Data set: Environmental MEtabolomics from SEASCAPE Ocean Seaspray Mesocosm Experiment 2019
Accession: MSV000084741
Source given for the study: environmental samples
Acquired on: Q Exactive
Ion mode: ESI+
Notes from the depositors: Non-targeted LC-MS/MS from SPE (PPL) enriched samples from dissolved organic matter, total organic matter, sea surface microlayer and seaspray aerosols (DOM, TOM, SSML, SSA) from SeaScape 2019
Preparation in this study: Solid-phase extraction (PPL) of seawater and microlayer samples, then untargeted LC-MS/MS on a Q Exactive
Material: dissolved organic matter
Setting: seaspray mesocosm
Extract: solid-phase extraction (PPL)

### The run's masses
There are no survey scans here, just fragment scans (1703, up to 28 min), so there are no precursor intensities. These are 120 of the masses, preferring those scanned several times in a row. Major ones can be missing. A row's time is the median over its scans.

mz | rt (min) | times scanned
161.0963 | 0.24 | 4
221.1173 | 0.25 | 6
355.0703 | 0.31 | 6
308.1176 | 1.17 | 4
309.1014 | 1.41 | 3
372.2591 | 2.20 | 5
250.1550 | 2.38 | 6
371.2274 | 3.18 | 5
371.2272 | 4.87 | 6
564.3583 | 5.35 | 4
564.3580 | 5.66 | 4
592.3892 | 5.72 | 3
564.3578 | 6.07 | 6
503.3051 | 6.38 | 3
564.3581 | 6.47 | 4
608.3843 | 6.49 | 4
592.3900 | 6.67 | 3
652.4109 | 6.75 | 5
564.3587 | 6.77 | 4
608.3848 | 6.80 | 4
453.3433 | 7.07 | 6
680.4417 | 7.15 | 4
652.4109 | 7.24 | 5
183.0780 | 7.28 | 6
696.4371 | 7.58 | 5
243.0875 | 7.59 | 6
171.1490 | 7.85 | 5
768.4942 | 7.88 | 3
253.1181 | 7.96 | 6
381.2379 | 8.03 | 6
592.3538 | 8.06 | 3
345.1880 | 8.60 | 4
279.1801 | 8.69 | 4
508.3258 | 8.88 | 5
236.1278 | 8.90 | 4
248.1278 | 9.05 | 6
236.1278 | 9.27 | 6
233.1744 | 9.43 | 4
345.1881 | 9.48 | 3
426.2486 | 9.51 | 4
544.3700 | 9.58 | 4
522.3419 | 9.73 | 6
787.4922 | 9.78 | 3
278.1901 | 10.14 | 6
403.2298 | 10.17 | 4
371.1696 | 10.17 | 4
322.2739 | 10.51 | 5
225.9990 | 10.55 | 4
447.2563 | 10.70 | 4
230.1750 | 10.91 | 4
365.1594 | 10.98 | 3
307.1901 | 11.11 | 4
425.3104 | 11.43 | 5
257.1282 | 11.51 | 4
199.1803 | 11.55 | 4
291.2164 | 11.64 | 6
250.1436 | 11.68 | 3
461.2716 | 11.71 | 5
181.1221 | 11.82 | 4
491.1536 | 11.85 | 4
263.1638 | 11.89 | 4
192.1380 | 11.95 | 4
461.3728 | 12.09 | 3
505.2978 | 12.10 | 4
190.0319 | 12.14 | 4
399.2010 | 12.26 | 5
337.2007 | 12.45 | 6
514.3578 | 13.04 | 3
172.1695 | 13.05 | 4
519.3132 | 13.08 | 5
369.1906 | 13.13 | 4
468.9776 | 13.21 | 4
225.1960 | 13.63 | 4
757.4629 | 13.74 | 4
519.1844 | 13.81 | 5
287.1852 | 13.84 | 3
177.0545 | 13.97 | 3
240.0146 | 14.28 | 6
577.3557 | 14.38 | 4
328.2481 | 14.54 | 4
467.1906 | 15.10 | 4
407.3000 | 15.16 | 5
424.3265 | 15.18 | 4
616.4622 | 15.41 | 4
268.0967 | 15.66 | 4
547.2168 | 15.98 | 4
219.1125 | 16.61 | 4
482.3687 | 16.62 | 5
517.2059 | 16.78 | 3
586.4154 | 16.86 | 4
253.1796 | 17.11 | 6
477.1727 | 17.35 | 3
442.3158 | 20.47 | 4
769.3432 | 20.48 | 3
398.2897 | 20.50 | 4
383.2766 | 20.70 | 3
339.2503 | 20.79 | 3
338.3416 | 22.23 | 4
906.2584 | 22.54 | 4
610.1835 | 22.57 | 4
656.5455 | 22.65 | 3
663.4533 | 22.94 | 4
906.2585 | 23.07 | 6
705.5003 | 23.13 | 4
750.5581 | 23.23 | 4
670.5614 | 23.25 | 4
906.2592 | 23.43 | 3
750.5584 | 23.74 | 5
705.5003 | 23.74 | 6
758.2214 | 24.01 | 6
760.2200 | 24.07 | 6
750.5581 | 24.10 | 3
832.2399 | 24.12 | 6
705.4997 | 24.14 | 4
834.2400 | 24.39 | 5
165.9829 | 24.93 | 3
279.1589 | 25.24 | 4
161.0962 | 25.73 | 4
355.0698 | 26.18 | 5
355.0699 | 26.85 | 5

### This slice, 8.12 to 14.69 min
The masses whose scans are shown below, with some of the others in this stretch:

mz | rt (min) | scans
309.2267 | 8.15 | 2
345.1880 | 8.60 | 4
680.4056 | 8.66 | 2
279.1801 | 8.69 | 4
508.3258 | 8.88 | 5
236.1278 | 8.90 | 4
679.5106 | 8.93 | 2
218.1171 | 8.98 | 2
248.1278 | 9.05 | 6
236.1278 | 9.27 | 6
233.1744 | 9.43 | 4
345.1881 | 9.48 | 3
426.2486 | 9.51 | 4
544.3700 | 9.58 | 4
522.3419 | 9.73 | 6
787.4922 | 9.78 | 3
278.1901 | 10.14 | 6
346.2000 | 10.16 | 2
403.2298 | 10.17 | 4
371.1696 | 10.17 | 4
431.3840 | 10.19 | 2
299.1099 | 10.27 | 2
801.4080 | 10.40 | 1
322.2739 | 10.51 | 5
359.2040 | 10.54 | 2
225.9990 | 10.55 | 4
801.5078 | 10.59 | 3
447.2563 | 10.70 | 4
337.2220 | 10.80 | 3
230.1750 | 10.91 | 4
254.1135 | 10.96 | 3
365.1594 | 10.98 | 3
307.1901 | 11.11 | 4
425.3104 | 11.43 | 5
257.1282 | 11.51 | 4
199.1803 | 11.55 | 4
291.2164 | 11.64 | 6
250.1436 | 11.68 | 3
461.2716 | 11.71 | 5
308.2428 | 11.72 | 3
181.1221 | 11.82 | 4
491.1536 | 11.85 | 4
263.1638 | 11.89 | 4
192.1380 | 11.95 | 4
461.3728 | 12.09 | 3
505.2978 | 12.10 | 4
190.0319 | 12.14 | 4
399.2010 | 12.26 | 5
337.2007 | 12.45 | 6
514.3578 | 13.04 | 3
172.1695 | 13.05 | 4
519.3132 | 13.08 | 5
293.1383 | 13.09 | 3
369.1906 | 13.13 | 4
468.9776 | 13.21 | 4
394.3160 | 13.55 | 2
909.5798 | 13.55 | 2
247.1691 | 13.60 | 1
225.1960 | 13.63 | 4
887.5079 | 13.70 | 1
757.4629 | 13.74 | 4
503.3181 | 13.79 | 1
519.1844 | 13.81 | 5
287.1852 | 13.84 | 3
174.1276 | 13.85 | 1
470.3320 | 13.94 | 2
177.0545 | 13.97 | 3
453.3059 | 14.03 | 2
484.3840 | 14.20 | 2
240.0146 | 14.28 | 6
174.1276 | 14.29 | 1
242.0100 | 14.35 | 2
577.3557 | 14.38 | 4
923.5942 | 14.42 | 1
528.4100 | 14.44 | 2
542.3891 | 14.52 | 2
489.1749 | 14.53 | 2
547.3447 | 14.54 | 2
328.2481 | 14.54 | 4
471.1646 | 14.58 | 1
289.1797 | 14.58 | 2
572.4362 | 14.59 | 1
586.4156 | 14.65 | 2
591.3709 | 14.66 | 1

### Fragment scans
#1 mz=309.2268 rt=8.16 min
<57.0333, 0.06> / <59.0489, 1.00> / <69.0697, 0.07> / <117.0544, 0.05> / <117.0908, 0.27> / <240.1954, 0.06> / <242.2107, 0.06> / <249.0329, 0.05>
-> Ion C15H33O6+, likely [M+H]+ of C15H32O6; structure open. Estimated probability 0.95.
Structure candidates for C15H32O6 [M+H]+, most likely first: 0.20 PPG (5), CC(O)COC(C)COC(C)COC(C)COC(C)CO; 0.80 other
Peaks: 57.0333 C3H5O+; 59.0489 C3H7O+; 69.0697 C5H9+; 117.0544 C5H9O3+; 117.0908 C6H13O2+

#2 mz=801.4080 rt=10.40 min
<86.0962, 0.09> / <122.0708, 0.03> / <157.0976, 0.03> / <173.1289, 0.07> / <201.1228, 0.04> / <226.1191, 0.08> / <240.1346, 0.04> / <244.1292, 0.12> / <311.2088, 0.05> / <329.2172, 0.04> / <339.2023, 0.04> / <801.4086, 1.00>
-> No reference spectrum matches. No confident formula. Fragments with one fitting formula: 122.0708 C6H8N3+, 86.0962 C5H12N+. Commonly read as 86.0962 (leucine or isoleucine immonium), though other structures fit.

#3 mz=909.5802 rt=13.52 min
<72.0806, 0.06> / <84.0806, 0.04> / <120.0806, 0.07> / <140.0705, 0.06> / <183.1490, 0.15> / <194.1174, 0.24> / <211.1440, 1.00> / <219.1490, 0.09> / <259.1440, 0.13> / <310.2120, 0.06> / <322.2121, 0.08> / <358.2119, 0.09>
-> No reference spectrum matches. No confident formula. Fragments with one fitting formula: 140.0705 C7H10NO2+, 120.0806 C8H10N+, 72.0806 C4H10N+.

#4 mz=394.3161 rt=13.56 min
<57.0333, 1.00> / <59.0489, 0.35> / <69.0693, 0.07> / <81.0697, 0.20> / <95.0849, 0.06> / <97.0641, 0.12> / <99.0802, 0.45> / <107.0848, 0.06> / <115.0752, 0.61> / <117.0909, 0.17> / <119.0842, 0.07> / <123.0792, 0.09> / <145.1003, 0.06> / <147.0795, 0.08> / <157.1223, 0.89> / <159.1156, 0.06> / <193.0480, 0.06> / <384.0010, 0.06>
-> Ion C20H44NO6+, likely [M+NH4]+ of C20H40O6; structure open. Estimated probability 0.95.
Structure candidates for C20H40O6 [M+NH4]+, most likely first: 0.08 C=CCOCC(C)OCC(C)OCC(C)OCC(C)OCC(C)OCC (in silico); 0.04 C=CCOC(C)COC(C)COC(C)COC(C)COC(C)COCC (in silico); 0.88 other
Peaks: 57.0333 C3H5O+; 59.0489 C3H7O+; 69.0693 C5H9+; 81.0697 C6H9+; 95.0849 C7H11+; 97.0641 C6H9O+; 99.0802 C6H11O+; 107.0848 C8H11+; 115.0752 C6H11O2+; 117.0909 C6H13O2+; 145.1003 C11H13+; 147.0795 C10H11O+; 157.1223 C9H17O2+; 159.1156 C12H15+

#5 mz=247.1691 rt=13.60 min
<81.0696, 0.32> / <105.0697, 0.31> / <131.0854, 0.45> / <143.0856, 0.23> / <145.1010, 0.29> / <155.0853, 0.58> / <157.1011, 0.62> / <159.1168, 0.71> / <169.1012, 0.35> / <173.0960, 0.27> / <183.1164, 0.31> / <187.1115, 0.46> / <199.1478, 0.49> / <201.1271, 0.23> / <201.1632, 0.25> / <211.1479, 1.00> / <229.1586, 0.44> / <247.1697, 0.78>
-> The ion is C16H23O2+. Estimated probability 0.99.
Peaks: 81.0696 C6H9+; 105.0697 C8H9+; 131.0854 C10H11+; 143.0856 C11H11+; 145.1010 C11H13+; 157.1011 C12H13+ (loss of C4H10O2); 159.1168 C12H15+ (loss of C4H8O2); 169.1012 C13H13+; 173.0960 C12H13O+ (loss of C4H10O); 183.1164 C14H15+; 187.1115 C13H15O+ (loss of C3H8O); 199.1478 C15H19+ (loss of CH4O2); 201.1271 C14H17O+ (loss of C2H6O); 201.1632 C15H21+ (loss of CH2O2); 211.1479 C16H19+ (loss of 2 H2O); 229.1586 C16H21O+ (loss of H2O); 247.1697 precursor

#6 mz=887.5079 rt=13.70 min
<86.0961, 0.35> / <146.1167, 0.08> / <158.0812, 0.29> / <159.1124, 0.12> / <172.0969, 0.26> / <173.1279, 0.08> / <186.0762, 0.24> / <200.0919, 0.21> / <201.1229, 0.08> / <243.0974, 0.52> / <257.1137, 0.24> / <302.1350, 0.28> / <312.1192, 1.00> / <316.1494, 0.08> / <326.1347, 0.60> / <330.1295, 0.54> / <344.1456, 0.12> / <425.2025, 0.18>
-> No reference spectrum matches. No confident formula. Fragments with one fitting formula: 173.1279 C8H17N2O2+, 172.0969 C8H14NO3+, 159.1124 C7H15N2O2+, 158.0812 C7H12NO3+, 86.0961 C5H12N+. Commonly read as 86.0961 (leucine or isoleucine immonium), though other structures fit.

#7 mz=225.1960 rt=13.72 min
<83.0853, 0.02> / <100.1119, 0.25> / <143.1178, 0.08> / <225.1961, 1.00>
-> [M+H]+ of C13H24N2O: Dicyclohexylurea, O=C(NC1CCCCC1)NC1CCCCC1. Estimated probability 0.98.
Structure candidates for C13H24N2O [M+H]+, most likely first: 0.98 Dicyclohexylurea, O=C(NC1CCCCC1)NC1CCCCC1; 0.02 other
Peaks: 83.0853 C6H11+ (*C1CCCCC1); 100.1119 C6H14N+ (*NC1CCCCC1); 143.1178 C7H15N2O+ (*NC(=O)NC1CCCCC1); 225.1961 precursor

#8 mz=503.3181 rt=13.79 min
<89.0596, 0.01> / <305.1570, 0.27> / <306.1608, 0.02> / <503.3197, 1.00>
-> Best ion formula, uncertain: C24H48NaO9+. This ion alone may not settle the call. Estimated probability 0.77.
Peaks: 89.0596 C4H9O2+; 305.1570 C12H26NaO7+; 503.3197 precursor

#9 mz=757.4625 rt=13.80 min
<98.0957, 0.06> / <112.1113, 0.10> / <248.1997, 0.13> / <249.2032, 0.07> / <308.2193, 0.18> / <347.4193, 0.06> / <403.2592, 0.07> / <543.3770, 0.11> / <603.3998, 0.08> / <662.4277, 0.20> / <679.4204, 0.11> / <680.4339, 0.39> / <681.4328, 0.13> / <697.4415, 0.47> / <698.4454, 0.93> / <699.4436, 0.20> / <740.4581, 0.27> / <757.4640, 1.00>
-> Best ion formula, uncertain: C42H65N2O10+. A better scan would help confirm this. Estimated probability 0.84.
Peaks: 98.0957 C6H12N+; 112.1113 C7H14N+; 248.1997 C16H26NO+; 403.2592 C23H35N2O4+; 543.3770 C32H51N2O5+; 603.3998 C34H55N2O7+; 662.4277 C40H58N2O6+•; 679.4204 C41H59O8+ (loss of CH6N2O2); 680.4339 C37H62NO10+ (loss of C5H3N); 681.4328 C36H61N2O10+ (loss of C6H4); 697.4415 C40H61N2O8+ (loss of C2H4O2); 699.4436 C41H63O9+ (loss of CH2N2O); 740.4581 C42H64N2O9+•; 757.4640 precursor

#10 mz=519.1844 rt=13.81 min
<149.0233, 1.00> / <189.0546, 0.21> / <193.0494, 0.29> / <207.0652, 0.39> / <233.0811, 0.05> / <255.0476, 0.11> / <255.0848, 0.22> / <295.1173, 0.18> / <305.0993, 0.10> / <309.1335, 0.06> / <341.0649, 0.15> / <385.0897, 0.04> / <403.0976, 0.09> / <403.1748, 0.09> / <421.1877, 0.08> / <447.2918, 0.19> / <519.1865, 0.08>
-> Best ion formula, uncertain: C26H31O11+. Estimated probability 0.57.
Peaks: 149.0233 C8H5O3+; 189.0546 C11H9O3+; 193.0494 C10H9O4+; 207.0652 C11H11O4+; 233.0811 C13H13O4+; 295.1173 C15H19O6+; 309.1335 C16H21O6+; 341.0649 C18H13O7+; 403.1748 C22H27O7+; 519.1865 precursor

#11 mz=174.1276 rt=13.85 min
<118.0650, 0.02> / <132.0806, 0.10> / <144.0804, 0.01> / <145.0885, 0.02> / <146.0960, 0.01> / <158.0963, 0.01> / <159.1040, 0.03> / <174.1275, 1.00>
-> 2,2,4-Trimethyl-1,2-dihydroquinoline, C12H15N, [M+H]+, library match (level 2). SMILES CC1=CC(C)(C)Nc2ccccc21.
Peaks: 118.0650 C8H8N+ (loss of C4H8); 132.0806 C9H10N+ (loss of C3H6); 144.0804 C10H10N+ (loss of C2H6); 145.0885 C10H11N+•; 158.0963 C11H12N+ (loss of CH4); 159.1040 C11H13N+•; 174.1275 precursor

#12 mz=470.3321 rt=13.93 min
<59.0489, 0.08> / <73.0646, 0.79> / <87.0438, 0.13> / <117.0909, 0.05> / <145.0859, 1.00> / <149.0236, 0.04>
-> Ion C22H48NO9+, likely [M+NH4]+ of C22H44O9; structure open. Estimated probability 0.90.
Peaks: 59.0489 C3H7O+; 73.0646 C4H9O+; 87.0438 C4H7O2+; 117.0909 C6H13O2+; 145.0859 C7H13O3+; 149.0236 C8H5O3+

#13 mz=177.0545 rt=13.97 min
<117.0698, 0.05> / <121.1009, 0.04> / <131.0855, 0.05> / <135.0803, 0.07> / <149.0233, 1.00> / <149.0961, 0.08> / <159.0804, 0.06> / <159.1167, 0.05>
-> [M+H-H2O]+ of C10H10O4; best candidate, uncertain: Monoethyl phthalate, CCOC(=O)c1ccccc1C(=O)O. Estimated probability 0.65.
Structure candidates for C10H10O4 [M+H-H2O]+, most likely first: 0.65 Monoethyl phthalate, CCOC(=O)c1ccccc1C(=O)O; 0.35 other
Peaks: 149.0233 C8H5O3+ (loss of C2H4)

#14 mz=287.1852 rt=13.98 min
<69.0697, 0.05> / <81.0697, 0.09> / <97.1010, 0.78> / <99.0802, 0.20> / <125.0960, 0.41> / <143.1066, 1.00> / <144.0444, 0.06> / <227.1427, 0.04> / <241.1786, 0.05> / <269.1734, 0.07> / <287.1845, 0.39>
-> The ion is C15H27O5+. Estimated probability 1.00.
Peaks: 69.0697 C5H9+; 81.0697 C6H9+; 97.1010 C7H13+; 99.0802 C6H11O+; 125.0960 C8H13O+; 143.1066 C8H15O2+; 241.1786 C14H25O3+ (loss of CH2O2); 269.1734 C15H25O4+ (loss of H2O); 287.1845 precursor

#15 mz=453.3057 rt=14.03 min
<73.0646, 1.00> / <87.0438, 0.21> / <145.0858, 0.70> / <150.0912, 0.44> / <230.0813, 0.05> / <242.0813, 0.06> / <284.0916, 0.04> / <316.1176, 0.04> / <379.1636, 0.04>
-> Best ion formula, uncertain: C22H45O9+. This ion alone may not settle the call. Estimated probability 0.65.
Peaks: 73.0646 C4H9O+; 87.0438 C4H7O2+; 145.0858 C7H13O3+

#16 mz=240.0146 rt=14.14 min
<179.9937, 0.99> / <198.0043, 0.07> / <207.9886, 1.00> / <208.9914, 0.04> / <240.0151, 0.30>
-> Likely methyl 2-(1,3-benzothiazol-2-ylsulfanyl)acetate, COC(=O)CSc1nc2ccccc2s1 (C10H9NO2S2, [M+H]+). Estimated probability 0.80.
Structure candidates for C10H9NO2S2 [M+H]+, most likely first: 0.80 methyl 2-(1,3-benzothiazol-2-ylsulfanyl)acetate, COC(=O)CSc1nc2ccccc2s1; 0.20 other
Peaks: 179.9937 C8H6NS2+ (*CSc1nc2ccccc2s1); 198.0043 C8H8NOS2+ (loss of C2H2O); 207.9886 C9H6NOS2+ (loss of CH4O); 240.0151 precursor

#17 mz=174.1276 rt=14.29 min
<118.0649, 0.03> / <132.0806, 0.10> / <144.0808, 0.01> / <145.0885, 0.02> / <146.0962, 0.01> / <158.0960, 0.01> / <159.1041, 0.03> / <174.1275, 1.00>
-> Level 2: 2,2,4-Trimethyl-1,2-dihydroquinoline | C12H15N | [M+H]+ | CC1=CC(C)(C)Nc2ccccc21.
Peaks: 118.0649 C8H8N+ (loss of C4H8); 132.0806 C9H10N+ (loss of C3H6); 144.0808 C10H10N+ (loss of C2H6); 145.0885 C10H11N+•; 158.0960 C11H12N+ (loss of CH4); 159.1041 C11H13N+•; 174.1275 precursor

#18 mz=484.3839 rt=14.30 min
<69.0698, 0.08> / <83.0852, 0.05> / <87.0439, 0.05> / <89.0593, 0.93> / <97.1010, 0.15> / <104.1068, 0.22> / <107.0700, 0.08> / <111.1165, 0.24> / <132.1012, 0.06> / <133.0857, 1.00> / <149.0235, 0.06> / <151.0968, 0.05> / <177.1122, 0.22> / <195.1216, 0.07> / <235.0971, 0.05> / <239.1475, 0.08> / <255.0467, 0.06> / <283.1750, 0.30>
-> The ion is C24H54NO8+. Estimated probability 0.97.
Peaks: 69.0698 C5H9+; 83.0852 C6H11+; 87.0439 C4H7O2+; 89.0593 C4H9O2+; 97.1010 C7H13+; 107.0700 C4H11O3+; 111.1165 C8H15+; 133.0857 C6H13O3+; 151.0968 C6H15O4+; 177.1122 C8H17O4+; 195.1216 C8H19O5+; 283.1750 C12H27O7+

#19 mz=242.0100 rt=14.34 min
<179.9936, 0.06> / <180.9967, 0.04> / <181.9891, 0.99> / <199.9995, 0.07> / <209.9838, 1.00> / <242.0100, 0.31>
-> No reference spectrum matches. No confident formula. Neutral losses: CH4O to 209.9838, C2H4O2 to 181.9891.

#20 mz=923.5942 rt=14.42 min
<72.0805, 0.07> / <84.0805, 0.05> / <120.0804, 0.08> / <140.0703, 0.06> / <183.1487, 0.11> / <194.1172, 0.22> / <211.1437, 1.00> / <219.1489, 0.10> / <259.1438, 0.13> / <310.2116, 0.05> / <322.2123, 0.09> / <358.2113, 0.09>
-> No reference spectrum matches. No confident formula. Fragments with one fitting formula: 140.0703 C7H10NO2+, 120.0804 C8H10N+, 72.0805 C4H10N+.

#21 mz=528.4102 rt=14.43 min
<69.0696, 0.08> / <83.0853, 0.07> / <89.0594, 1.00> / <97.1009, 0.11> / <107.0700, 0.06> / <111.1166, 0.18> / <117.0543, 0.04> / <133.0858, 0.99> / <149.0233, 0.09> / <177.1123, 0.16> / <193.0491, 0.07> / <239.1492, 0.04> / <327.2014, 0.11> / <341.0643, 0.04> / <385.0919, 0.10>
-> Ion C26H58NO9+, likely [M+NH4]+ of C26H54O9; structure open. Estimated probability 0.98.
Structure candidates for C26H54O9 [M+NH4]+, most likely first: 0.15 CCCCCCCCCCC(O)COCCOCCOCCOCCOCCOCCOCCO; 0.05 OCCCCCCCCCCCCOCCOCCOCCOCCOCCOCCOCCO (in silico); 0.03 CCCCCCCCCCCC(O)OCCOCCOCCOCCOCCOCCOCCO (in silico); 0.77 other
Peaks: 69.0696 C5H9+; 83.0853 C6H11+; 89.0594 C4H9O2+; 97.1009 C7H13+; 107.0700 C4H11O3+; 111.1166 C8H15+; 117.0543 C5H9O3+; 133.0858 C6H13O3+; 149.0233 C8H5O3+; 177.1123 C8H17O4+; 239.1492 C10H23O6+; 327.2014 C14H31O8+

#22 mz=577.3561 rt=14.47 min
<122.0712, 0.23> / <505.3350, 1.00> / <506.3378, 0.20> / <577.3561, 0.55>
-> Ion C27H54NaO11+, likely [M+Na]+ of C27H54O11; structure open. A better scan would help confirm this. Estimated probability 0.72.
Structure candidates for C27H54O11 [M+Na]+, most likely first: 0.21 CC(O)COC(C)COC(C)COC(C)COC(C)COC(C)COC(C)COC(C)COCCC(=O)O; 0.20 CCCCCCCCOCCOCCOCCOCCOCCOCCOCCOCCOCCC(=O)O; 0.59 other

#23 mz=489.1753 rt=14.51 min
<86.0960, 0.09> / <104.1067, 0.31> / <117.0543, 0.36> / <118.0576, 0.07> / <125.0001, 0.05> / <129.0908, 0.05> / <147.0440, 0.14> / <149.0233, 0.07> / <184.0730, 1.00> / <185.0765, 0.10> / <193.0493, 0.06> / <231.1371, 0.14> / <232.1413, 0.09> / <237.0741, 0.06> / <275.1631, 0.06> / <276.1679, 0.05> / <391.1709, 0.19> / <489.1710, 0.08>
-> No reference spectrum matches. No confident formula. Fragments with one fitting formula: 129.0908 C7H13O2+, 117.0543 C5H9O3+, 104.1067 C5H14NO+, 86.0960 C5H12N+. Commonly read as 104.1067 (choline), though other structures fit.

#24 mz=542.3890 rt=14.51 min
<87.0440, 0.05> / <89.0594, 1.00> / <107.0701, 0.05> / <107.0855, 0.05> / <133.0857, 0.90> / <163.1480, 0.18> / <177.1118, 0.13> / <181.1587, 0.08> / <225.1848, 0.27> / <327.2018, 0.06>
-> Ion C26H56NO10+, likely [M+NH4]+ of C26H52O10; structure open. Estimated probability 0.91.
Peaks: 87.0440 C4H7O2+; 89.0594 C4H9O2+; 107.0701 C4H11O3+; 107.0855 C8H11+; 133.0857 C6H13O3+; 163.1480 C12H19+; 177.1118 C8H17O4+; 181.1587 C12H21O+; 225.1848 C14H25O2+; 327.2018 C14H31O8+

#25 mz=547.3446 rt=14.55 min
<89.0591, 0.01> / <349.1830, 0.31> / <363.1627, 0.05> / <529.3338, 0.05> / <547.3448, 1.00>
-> Appears at about the same time as scan 24, and together they fit one molecule, C26H52O10, as [M+NH4]+ there and [M+Na]+ here. So this ion is probably C26H52NaO10+.
Peaks: 89.0591 C4H9O2+; 349.1830 C14H30NaO8+; 363.1627 C14H28NaO9+; 529.3338 C26H50NaO9+ (loss of H2O); 547.3448 precursor

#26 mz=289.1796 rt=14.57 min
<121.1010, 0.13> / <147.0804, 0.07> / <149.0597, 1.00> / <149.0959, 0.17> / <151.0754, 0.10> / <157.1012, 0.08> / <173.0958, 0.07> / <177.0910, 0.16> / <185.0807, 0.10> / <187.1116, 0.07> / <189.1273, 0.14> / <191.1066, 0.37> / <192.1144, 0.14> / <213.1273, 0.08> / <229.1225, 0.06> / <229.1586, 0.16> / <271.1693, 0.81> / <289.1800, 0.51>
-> The ion is C18H25O3+. Estimated probability 1.00.
Peaks: 121.1010 C9H13+; 147.0804 C10H11O+; 149.0597 C9H9O2+; 149.0959 C10H13O+; 151.0754 C9H11O2+; 157.1012 C12H13+; 173.0958 C12H13O+; 177.0910 C11H13O2+; 187.1116 C13H15O+; 189.1273 C13H17O+; 191.1066 C12H15O2+ (loss of C6H10O); 192.1144 C12H16O2+•; 213.1273 C15H17O+ (loss of C3H8O2); 229.1225 C15H17O2+ (loss of C3H8O); 229.1586 C16H21O+ (loss of C2H4O2); 271.1693 C18H23O2+ (loss of H2O); 289.1800 precursor

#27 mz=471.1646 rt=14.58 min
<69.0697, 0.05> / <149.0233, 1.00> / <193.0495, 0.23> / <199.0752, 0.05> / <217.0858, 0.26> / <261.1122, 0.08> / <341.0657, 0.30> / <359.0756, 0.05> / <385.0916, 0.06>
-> Best ion formula, uncertain: C25H27O9+. This ion alone may not settle the call. Estimated probability 0.83.
Peaks: 69.0697 C5H9+; 149.0233 C8H5O3+; 193.0495 C10H9O4+; 199.0752 C13H11O2+; 217.0858 C13H13O3+; 261.1122 C15H17O4+; 341.0657 C18H13O7+; 359.0756 C18H15O8+; 385.0916 C20H17O8+ (loss of C5H10O)

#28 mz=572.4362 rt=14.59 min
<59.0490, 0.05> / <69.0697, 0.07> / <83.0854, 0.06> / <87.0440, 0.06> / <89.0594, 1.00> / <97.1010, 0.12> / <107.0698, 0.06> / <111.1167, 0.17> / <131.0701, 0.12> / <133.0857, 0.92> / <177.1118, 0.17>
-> Ion C28H62NO10+, likely [M+NH4]+ of C28H58O10; structure open. Estimated probability 0.99.
Structure candidates for C28H58O10 [M+NH4]+, most likely first: 0.19 CCCCCCCCCCC(O)COCCOCCOCCOCCOCCOCCOCCOCCO; 0.11 OCCCCCCCCCCCCOCCOCCOCCOCCOCCOCCOCCOCCO (in silico); 0.70 other
Peaks: 59.0490 C3H7O+; 69.0697 C5H9+; 83.0854 C6H11+; 87.0440 C4H7O2+; 89.0594 C4H9O2+; 97.1010 C7H13+; 107.0698 C4H11O3+; 111.1167 C8H15+; 131.0701 C6H11O3+; 133.0857 C6H13O3+; 177.1118 C8H17O4+

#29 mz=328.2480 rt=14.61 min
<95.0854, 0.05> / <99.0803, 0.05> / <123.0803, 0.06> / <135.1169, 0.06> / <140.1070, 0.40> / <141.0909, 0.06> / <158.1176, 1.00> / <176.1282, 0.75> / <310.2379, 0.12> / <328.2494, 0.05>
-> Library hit: OC1CC(=O)OC(C)CCCCCCCC(=O)NC1CC(C)C; C18H33NO4; [M+H]+.
Peaks: 123.0803 C8H11O+; 135.1169 C10H15+; 140.1070 C8H14NO+; 158.1176 C8H16NO2+; 176.1282 C8H18NO3+; 310.2379 C18H32NO3+ (loss of H2O); 328.2494 precursor

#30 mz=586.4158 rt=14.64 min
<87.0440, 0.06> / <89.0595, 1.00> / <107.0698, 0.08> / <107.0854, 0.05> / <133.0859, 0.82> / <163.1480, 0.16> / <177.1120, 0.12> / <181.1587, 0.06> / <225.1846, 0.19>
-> Ion C28H60NO11+, likely [M+NH4]+ of C28H56O11; structure open. Estimated probability 0.96.
Peaks: 87.0440 C4H7O2+; 89.0595 C4H9O2+; 107.0698 C4H11O3+; 107.0854 C8H11+; 133.0859 C6H13O3+; 163.1480 C12H19+; 177.1120 C8H17O4+; 181.1587 C12H21O+; 225.1846 C14H25O2+

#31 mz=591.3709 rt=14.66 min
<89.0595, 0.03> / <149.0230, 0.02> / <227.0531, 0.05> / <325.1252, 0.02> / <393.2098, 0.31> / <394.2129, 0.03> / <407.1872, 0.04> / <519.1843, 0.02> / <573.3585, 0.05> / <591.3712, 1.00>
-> Appears at about the same time as scan 30, and together they fit one molecule, C28H56O11, as [M+NH4]+ there and [M+Na]+ here. That would make the ion C28H56NaO11+.
Peaks: 89.0595 C4H9O2+; 149.0230 C8H5O3+; 393.2098 C16H34NaO9+; 407.1872 C16H32NaO10+; 573.3585 C28H54NaO10+ (loss of H2O); 591.3712 precursor

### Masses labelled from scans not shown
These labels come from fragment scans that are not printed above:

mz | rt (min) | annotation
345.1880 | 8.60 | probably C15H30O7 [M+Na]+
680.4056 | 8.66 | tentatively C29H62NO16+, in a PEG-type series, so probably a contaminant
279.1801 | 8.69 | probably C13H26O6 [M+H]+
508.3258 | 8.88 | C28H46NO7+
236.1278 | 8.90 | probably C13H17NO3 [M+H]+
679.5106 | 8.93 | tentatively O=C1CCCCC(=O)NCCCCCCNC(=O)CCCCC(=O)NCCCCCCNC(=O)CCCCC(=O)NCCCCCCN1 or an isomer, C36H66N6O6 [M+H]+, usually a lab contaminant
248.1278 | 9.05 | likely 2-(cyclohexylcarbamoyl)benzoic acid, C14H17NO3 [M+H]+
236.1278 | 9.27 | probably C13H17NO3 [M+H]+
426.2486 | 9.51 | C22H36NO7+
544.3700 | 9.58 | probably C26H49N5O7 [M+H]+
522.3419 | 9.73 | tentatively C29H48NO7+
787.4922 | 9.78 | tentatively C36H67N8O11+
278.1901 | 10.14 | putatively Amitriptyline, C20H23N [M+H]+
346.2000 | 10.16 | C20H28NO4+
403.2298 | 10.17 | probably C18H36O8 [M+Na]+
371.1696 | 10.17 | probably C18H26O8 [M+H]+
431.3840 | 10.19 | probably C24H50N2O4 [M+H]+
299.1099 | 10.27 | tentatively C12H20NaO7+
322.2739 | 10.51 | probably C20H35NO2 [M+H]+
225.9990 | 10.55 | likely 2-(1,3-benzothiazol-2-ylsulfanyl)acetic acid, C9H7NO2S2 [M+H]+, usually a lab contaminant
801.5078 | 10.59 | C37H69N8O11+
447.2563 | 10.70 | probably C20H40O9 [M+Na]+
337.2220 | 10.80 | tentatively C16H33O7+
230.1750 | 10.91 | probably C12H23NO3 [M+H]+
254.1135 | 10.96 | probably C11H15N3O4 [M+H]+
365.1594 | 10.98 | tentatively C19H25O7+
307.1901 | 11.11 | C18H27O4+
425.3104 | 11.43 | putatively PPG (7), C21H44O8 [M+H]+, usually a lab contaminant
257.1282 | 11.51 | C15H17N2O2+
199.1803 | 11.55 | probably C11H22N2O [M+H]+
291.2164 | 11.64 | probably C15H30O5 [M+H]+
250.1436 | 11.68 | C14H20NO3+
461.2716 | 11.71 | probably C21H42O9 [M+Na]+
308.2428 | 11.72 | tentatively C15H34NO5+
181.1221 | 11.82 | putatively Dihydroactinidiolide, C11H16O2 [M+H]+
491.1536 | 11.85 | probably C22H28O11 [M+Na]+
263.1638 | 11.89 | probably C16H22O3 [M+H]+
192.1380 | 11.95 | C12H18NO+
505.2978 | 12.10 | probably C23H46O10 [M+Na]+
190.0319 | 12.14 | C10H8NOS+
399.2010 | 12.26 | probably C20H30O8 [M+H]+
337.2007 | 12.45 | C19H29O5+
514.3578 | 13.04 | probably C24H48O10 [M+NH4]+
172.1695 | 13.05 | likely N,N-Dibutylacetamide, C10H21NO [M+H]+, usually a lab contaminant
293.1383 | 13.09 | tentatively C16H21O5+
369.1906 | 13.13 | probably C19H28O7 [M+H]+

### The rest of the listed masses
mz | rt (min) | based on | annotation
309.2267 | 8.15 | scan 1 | probably C15H32O6 [M+H]+
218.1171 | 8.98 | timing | probably [M+H-H2O]+ of the molecule that gives 236.1278 (C13H17NO3)
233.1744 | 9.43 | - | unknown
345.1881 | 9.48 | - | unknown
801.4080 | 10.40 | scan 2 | unknown
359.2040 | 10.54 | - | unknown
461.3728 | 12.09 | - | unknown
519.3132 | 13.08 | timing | probably [M+Na]+ of the molecule that gives 514.3578 (C24H48O10)
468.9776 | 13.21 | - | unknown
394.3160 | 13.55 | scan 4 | probably C20H40O6 [M+NH4]+
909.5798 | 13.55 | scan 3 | unknown
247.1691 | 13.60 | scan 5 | C16H23O2+
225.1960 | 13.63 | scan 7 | Dicyclohexylurea, C13H24N2O [M+H]+, usually a lab contaminant
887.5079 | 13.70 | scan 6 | unknown
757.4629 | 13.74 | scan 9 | tentatively C42H65N2O10+
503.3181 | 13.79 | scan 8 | tentatively C24H48NaO9+
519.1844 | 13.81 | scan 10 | tentatively C26H31O11+
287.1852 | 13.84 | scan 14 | C15H27O5+
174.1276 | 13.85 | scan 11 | putatively 2,2,4-Trimethyl-1,2-dihydroquinoline, C12H15N [M+H]+, usually a lab contaminant
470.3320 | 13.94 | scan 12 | probably C22H44O9 [M+NH4]+
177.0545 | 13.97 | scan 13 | tentatively Monoethyl phthalate, C10H10O4 [M+H-H2O]+, usually a lab contaminant
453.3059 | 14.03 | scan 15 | tentatively C22H45O9+
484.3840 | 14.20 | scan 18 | C24H54NO8+
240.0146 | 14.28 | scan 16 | likely methyl 2-(1,3-benzothiazol-2-ylsulfanyl)acetate, C10H9NO2S2 [M+H]+, usually a lab contaminant
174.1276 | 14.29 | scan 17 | putatively 2,2,4-Trimethyl-1,2-dihydroquinoline, C12H15N [M+H]+, usually a lab contaminant
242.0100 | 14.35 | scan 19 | unknown
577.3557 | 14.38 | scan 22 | probably C27H54O11 [M+Na]+
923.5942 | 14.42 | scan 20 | unknown
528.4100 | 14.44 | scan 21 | probably C26H54O9 [M+NH4]+
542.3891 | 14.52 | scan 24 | probably C26H52O10 [M+NH4]+
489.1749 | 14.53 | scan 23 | unknown
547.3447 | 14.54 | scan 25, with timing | probably [M+Na]+ of the molecule that gives 542.3891 (C26H52O10)
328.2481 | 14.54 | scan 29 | putatively CC(C)CC1NC(=O)CCCCCCCC(C)OC(=O)CC1O, C18H33NO4 [M+H]+
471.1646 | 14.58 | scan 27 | tentatively C25H27O9+
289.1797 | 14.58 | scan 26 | C18H25O3+
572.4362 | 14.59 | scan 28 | probably C28H58O10 [M+NH4]+
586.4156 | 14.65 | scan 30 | probably C28H56O11 [M+NH4]+
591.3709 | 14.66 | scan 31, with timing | probably [M+Na]+ of the molecule that gives 586.4156 (C28H56O11)

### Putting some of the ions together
- At 8.90 min, 2 masses probably come from one molecule, C13H17NO3: 236.1278 [M+H]+ and 218.1171 [M+H-H2O]+.
- At 13.04 min, 2 masses probably come from one molecule, C24H48O10: 514.3578 [M+NH4]+ and 519.3132 [M+Na]+.
- At 14.52 min, 2 masses probably come from one molecule, C26H52O10: 542.3891 [M+NH4]+ and 547.3447 [M+Na]+.
- At 14.65 min, 2 masses probably come from one molecule, C28H56O11: 586.4156 [M+NH4]+ and 591.3709 [M+Na]+.